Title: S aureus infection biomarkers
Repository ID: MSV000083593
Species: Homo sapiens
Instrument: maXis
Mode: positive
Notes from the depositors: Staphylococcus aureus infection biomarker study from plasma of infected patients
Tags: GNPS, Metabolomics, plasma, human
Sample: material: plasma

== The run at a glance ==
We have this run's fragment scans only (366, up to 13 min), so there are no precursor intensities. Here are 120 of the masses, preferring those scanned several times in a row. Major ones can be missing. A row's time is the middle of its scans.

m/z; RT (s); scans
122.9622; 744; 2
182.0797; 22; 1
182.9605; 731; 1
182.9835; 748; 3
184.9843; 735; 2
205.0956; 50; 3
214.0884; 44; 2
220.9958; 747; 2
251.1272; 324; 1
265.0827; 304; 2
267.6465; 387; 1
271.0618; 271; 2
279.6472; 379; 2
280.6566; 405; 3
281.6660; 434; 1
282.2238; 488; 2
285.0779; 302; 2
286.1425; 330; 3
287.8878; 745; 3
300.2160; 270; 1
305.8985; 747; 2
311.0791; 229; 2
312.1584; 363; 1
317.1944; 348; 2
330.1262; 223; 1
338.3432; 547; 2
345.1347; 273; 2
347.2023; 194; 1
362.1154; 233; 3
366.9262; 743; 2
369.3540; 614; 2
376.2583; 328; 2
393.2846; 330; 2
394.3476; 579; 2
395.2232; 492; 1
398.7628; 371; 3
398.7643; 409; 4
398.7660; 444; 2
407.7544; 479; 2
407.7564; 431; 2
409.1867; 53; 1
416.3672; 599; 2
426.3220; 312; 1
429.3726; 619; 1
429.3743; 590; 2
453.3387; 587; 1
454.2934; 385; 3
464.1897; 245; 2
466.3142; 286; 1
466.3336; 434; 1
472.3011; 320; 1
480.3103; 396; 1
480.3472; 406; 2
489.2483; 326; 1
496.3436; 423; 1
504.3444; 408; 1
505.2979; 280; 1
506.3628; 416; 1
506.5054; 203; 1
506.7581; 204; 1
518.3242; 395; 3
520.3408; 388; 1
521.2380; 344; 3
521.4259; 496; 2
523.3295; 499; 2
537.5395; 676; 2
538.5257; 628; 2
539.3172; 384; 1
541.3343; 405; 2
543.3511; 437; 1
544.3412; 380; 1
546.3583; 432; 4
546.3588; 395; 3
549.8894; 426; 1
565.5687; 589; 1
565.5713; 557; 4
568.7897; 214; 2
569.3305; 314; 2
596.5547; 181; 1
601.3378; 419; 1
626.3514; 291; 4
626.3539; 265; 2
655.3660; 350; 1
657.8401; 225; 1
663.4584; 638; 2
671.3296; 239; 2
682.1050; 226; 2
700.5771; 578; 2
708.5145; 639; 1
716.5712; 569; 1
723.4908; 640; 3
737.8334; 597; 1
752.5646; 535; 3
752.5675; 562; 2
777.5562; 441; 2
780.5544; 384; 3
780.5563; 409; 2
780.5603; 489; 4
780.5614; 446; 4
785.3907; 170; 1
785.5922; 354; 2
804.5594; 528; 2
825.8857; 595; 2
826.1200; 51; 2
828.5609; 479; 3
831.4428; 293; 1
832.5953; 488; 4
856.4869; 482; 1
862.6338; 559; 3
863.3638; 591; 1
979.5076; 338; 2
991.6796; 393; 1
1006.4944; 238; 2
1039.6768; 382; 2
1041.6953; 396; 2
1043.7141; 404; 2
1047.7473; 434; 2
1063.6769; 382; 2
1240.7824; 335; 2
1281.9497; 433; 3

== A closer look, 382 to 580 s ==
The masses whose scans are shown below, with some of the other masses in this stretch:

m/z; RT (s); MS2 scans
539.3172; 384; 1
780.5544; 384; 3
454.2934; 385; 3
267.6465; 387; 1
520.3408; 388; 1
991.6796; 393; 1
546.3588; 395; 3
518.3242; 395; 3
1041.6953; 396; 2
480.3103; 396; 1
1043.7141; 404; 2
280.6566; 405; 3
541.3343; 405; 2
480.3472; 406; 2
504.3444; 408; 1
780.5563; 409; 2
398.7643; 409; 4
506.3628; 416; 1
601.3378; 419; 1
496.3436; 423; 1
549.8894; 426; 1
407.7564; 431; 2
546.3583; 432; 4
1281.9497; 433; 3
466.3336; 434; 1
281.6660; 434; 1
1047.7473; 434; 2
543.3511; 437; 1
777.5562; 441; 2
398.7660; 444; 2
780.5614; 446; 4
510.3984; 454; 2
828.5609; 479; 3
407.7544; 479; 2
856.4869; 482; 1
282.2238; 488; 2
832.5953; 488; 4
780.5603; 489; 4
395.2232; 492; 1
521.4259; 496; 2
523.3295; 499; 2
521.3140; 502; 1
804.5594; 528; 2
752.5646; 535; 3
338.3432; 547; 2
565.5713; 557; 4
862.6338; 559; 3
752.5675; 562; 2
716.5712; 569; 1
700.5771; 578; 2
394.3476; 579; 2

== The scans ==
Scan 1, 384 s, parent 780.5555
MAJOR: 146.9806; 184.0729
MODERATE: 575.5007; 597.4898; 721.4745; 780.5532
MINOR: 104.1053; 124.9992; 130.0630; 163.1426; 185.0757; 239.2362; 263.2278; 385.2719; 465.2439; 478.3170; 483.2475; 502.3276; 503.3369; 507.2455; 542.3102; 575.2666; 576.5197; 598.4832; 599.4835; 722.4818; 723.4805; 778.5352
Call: Tentative composition C42H80NNaO8P+. Confidence 0.62. Likely class: Glycerophospholipids.
Annotated peaks: 104.1053 C5H14NO+ | 146.9806 C2H5NaO4P+ | 721.4745 C39H71NaO8P+ (C3H9N lost) | 780.5532 precursor

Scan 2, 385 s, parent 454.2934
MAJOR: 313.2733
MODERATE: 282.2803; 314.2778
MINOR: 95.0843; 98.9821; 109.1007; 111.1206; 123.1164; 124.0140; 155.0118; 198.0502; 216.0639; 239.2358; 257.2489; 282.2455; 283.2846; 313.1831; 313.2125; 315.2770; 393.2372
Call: Likely the lipid LPE 16:0 (C21H44NO7P, [M+H]+). Confidence 0.84.
Annotated peaks: 282.2803 C18H36NO+ | 313.2733 C19H37O3+

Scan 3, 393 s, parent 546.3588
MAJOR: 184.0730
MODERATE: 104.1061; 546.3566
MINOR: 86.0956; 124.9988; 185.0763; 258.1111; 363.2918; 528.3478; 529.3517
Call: Likely the lipid LPC 20:3 (C28H52NO7P, [M+H]+). Confidence 0.73.
Annotated peaks: 104.1061 C5H14NO+ | 124.9988 C2H6O4P+ | 546.3566 precursor

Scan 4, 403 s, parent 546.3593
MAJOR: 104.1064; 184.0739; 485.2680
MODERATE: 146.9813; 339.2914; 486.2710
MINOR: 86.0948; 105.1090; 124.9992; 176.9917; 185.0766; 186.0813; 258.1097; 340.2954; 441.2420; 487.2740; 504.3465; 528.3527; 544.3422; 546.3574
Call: A weak lead: LPC 20:3, C28H52NO7P, [M+H]+. A better scan would help confirm this. Confidence 0.63.
Annotated peaks: 104.1064 C5H14NO+ | 124.9992 C2H6O4P+ | 146.9813 C4H4O4P+ | 546.3574 precursor

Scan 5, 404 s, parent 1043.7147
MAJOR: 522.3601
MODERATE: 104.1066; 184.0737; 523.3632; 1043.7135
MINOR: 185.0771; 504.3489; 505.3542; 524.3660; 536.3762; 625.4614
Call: The ion is C52H105N2O14P2+. Much of the strong signal is not assigned to this ion.

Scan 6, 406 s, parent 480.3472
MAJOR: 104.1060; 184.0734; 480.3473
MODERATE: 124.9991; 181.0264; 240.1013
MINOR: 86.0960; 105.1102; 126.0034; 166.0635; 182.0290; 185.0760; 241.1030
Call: The ion is C24H51NO6P+.

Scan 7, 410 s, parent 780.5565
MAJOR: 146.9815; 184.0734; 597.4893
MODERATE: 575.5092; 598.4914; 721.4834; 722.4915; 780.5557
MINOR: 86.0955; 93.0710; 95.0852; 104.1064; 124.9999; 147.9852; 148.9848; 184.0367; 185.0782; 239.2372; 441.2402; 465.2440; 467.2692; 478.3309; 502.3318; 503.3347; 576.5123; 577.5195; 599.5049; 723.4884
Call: A weak lead: PC 36:5, C44H78NO8P, [M+H]+. Confidence 0.58.
Annotated peaks: 146.9815 C4H4O4P+ | 577.5195 C37H69O4+ | 597.4893 C39H65O4+ | 599.5049 C39H67O4+ | 721.4834 C41H70O8P+ (C3H9N lost) | 780.5557 precursor

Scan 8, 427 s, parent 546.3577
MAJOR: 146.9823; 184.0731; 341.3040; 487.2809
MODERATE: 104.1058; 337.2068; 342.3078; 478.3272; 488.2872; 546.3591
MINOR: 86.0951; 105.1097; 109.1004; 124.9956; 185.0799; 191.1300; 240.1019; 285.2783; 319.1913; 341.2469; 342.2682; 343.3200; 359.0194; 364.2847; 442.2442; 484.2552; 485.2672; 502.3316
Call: Likely the lipid LPC 18:0 (C26H54NO7P, [M+Na]+). Confidence 0.77.
Annotated peaks: 104.1058 C5H14NO+ | 109.1004 C8H13+ | 285.2783 C18H37O2+ | 341.3040 C21H41O3+ | 343.3200 C21H43O3+ | 487.2809 C23H45NaO7P+ (C3H9N lost)

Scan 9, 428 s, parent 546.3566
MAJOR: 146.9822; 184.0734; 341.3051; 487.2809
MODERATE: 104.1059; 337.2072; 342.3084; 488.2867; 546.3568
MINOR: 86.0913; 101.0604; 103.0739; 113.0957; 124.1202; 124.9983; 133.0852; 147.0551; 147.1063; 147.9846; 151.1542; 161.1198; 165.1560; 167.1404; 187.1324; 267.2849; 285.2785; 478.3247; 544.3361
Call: Likely the lipid LPC 18:0 (C26H54NO7P, [M+Na]+). Confidence 0.76.
Annotated peaks: 101.0604 C5H9O2+ | 103.0739 C5H11O2+ | 104.1059 C5H14NO+ | 285.2785 C18H37O2+ | 341.3051 C21H41O3+ | 487.2809 C23H45NaO7P+ (C3H9N lost)

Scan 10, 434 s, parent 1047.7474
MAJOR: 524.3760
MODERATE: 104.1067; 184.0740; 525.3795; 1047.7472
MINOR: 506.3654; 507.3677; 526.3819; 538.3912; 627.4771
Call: Comes out with scan 8, and the two masses fit one molecule, C26H54NO7P, as [M+Na]+ there and [2M+H]+ here. That would make the ion C52H109N2O14P2+.

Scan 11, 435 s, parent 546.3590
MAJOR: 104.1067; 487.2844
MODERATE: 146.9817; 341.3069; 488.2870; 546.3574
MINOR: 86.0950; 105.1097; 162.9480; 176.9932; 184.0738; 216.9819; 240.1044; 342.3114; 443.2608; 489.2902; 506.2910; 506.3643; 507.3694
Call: A weak lead: LPC 18:0, C26H54NO7P, [M+Na]+.

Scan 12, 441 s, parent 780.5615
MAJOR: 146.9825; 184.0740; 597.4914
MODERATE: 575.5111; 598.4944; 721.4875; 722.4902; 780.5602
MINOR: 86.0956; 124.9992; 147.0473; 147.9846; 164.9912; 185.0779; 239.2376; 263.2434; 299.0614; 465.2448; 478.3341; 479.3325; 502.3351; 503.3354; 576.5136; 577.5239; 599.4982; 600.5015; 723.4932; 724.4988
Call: A weak lead: PC 36:5, C44H78NO8P, [M+H]+. Confidence 0.58.
Annotated peaks: 146.9825 C4H4O4P+

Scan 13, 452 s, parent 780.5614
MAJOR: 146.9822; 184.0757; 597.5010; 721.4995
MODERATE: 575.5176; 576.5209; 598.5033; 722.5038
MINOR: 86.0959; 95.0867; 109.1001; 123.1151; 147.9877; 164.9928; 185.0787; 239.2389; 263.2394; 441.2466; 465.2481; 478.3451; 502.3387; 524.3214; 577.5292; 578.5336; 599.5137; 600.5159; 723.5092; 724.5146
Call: Tentative composition C44H79NO8P+. A better scan would help confirm this. Confidence 0.68.
Annotated peaks: 86.0959 C5H12N+ | 146.9822 C4H4O4P+

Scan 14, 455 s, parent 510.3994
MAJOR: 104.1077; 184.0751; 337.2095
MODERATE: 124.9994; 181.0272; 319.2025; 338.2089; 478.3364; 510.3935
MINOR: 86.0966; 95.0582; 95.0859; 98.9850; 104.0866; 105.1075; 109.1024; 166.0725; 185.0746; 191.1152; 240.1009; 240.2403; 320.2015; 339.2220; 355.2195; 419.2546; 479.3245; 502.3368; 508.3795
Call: The ion is C26H57NO6P+. Confidence 1.00. Likely class: Glycerophospholipids.
Annotated peaks: 86.0966 C5H12N+ | 98.9850 H4O4P+ | 104.1077 C5H14NO+ | 124.9994 C2H6O4P+ | 337.2095 C16H34O5P+ | 338.2089 C15H33NO5P+ | 510.3935 precursor

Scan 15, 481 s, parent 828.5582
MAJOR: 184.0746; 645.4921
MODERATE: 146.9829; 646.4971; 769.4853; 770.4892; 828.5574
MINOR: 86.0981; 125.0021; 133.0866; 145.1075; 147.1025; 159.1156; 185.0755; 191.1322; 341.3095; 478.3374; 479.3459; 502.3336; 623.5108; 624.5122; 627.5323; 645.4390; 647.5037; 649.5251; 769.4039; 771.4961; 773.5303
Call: Tentative composition C46H80NNaO8P+. Confidence 0.89. Likely class: Glycerophospholipids.
Annotated peaks: 146.9829 C4H4O4P+

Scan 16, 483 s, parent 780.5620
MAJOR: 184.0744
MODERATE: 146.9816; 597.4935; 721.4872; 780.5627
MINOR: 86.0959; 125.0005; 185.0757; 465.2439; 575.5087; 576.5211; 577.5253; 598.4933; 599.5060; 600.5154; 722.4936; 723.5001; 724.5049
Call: Tentative composition C44H79NO8P+. A better scan would help confirm this. Confidence 0.52.
Annotated peaks: 146.9816 C4H4O4P+

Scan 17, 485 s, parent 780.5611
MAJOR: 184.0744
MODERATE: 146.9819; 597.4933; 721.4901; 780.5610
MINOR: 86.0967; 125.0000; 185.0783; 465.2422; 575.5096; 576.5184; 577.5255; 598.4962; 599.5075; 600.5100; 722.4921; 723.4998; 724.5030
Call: A weak lead: PC 36:5, C44H78NO8P, [M+H]+. A better scan would help confirm this. Confidence 0.53.
Annotated peaks: 146.9819 C4H4O4P+ | 723.4998 C41H72O8P+ (C3H7N lost)

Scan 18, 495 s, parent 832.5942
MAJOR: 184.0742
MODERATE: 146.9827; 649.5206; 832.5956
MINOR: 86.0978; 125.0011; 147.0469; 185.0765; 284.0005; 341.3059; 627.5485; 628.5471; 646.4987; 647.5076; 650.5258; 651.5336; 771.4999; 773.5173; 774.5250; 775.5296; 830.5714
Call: Tentative composition C46H84NNaO8P+. Confidence 0.61. Likely class: Glycerophospholipids.

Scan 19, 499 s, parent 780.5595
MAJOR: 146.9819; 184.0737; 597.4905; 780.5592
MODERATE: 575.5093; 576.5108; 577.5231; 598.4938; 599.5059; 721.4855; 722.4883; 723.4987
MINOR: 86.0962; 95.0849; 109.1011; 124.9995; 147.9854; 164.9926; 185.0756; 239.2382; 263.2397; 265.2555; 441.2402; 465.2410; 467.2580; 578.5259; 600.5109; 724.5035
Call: A weak lead: PC 36:5, C44H78NO8P, [M+H]+. Confidence 0.58.
Annotated peaks: 86.0962 C5H12N+ | 146.9819 C4H4O4P+ | 577.5231 C34H74O4P+ | 723.4987 C41H72O8P+ (C3H7N lost)

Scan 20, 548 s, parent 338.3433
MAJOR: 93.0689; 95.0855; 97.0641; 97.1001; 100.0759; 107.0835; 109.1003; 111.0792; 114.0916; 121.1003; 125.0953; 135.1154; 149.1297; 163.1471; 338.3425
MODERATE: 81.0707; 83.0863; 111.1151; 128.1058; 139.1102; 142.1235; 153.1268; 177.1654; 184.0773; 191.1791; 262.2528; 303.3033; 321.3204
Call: A weak lead: FA 22:1 amide, C22H43NO, [M+H]+. Confidence 0.57.
Annotated peaks: 81.0707 C6H9+ | 83.0863 C6H11+ | 93.0689 C7H9+ | 95.0855 C7H11+ | 97.0641 C6H9O+ | 97.1001 C7H13+ | 100.0759 C5H10NO+ | 107.0835 C8H11+ | 109.1003 C8H13+ | 111.0792 C7H11O+ | 111.1151 C8H15+ | 114.0916 C6H12NO+ | 121.1003 C9H13+ | 125.0953 C8H13O+ | 128.1058 C7H14NO+ | 135.1154 C10H15+ | 139.1102 C9H15O+ | 142.1235 C8H16NO+ | 149.1297 C11H17+ | 153.1268 C10H17O+ | 163.1471 C12H19+ | 303.3033 C22H39+ (H2O + NH3 lost) | 338.3425 precursor

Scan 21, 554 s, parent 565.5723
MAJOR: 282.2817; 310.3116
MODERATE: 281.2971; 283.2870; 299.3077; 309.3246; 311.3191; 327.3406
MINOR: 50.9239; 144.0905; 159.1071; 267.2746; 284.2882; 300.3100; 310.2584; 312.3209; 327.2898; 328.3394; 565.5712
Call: The ion is C36H73N2O2+. A better scan would help confirm this.

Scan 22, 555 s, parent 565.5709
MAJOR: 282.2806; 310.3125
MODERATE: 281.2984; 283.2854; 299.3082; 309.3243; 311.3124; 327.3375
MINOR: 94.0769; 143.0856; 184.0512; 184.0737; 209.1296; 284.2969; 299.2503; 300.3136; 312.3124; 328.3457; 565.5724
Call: The ion is C36H73N2O2+. A better scan would help confirm this.

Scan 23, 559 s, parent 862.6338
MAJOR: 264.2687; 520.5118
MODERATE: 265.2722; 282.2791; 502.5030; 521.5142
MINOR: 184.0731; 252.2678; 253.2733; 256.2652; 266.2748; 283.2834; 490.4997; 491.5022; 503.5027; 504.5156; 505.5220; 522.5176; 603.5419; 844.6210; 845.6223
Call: A weak lead: Hex2Cer 34:1;O2, C46H87NO13, [M+H]+. Confidence 0.62.
Annotated peaks: 252.2678 C17H34N+ | 264.2687 C18H34N+ | 282.2791 C18H36NO+

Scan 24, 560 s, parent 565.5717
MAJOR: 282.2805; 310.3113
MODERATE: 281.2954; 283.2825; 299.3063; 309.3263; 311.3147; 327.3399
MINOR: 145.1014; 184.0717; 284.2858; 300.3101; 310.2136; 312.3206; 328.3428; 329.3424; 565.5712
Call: [M+H]+ of C36H72N2O2; probably N-[2-(hexadecanoylamino)ethyl]octadecanamide, CCCCCCCCCCCCCCCCCC(=O)NCCNC(=O)CCCCCCCCCCCCCCC or a near isomer. Confidence 0.73. Likely class: Fatty Acyls.
Annotated peaks: 281.2954 C18H37N2+ | 282.2805 C18H36NO+ | 299.3063 C18H39N2O+ | 309.3263 C20H41N2+ | 310.3113 C20H40NO+

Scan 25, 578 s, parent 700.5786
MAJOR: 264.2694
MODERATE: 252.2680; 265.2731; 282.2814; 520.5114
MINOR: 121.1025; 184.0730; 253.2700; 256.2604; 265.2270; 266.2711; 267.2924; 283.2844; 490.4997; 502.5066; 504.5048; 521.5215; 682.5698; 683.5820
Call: A weak lead: HexCer 34:1;O2, C40H77NO8, [M+H]+. Confidence 0.62.
Annotated peaks: 252.2680 C17H34N+ | 264.2694 C18H34N+ | 520.5114 C34H66NO2+

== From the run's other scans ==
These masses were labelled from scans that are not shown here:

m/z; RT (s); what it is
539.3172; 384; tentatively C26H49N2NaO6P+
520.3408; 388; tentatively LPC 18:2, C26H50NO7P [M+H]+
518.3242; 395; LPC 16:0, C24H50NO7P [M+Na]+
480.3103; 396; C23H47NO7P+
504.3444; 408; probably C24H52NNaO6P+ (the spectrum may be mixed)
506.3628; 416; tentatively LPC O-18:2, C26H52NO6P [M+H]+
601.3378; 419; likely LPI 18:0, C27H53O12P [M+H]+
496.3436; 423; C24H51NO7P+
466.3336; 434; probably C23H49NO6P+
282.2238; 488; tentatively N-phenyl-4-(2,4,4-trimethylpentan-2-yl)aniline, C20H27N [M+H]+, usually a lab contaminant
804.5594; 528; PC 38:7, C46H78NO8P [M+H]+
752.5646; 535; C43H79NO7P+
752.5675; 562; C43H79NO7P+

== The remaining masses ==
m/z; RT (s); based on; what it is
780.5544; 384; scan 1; tentatively C42H80NNaO8P+
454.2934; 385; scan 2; likely LPE 16:0, C21H44NO7P [M+H]+
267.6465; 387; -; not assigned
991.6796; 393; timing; probably [2M+H]+ of the molecule that gives 518.3242 (LPC 16:0)
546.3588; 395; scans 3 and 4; likely LPC 20:3, C28H52NO7P [M+H]+
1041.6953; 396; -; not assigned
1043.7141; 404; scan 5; probably C52H105N2O14P2+ (the spectrum may be mixed)
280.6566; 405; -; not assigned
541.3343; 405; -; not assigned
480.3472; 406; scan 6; probably C24H51NO6P+
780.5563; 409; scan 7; tentatively PC 36:5, C44H78NO8P [M+H]+
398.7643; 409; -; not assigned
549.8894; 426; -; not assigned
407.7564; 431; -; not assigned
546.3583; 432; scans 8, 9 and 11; likely LPC 18:0, C26H54NO7P [M+Na]+
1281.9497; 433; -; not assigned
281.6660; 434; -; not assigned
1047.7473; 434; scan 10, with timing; probably [2M+H]+ of the molecule that gives 546.3583 (likely LPC 18:0)
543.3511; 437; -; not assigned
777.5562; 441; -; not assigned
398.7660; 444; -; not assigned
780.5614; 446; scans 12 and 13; tentatively PC 36:5, C44H78NO8P [M+H]+
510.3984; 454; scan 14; C26H57NO6P+
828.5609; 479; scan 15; tentatively C46H80NNaO8P+
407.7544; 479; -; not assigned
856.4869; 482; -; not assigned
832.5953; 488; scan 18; tentatively C46H84NNaO8P+
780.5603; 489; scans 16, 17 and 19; tentatively PC 36:5, C44H78NO8P [M+H]+
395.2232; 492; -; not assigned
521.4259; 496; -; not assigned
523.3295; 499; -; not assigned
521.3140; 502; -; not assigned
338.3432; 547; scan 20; tentatively FA 22:1 amide, C22H43NO [M+H]+, usually a lab contaminant
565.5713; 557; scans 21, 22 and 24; likely N-[2-(hexadecanoylamino)ethyl]octadecanamide or an isomer, C36H72N2O2 [M+H]+, usually a lab contaminant
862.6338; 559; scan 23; tentatively Hex2Cer 34:1;O2, C46H87NO13 [M+H]+
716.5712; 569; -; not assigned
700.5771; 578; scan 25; tentatively HexCer 34:1;O2, C40H77NO8 [M+H]+
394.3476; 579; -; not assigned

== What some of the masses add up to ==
- At 395 s, 2 masses probably come from one molecule, LPC 16:0 (C24H50NO7P): 518.3242 [M+Na]+ and 991.6796 [2M+H]+.
- At 432 s, 2 masses probably come from one molecule, likely LPC 18:0 (C26H54NO7P): 546.3583 [M+Na]+ and 1047.7473 [2M+H]+.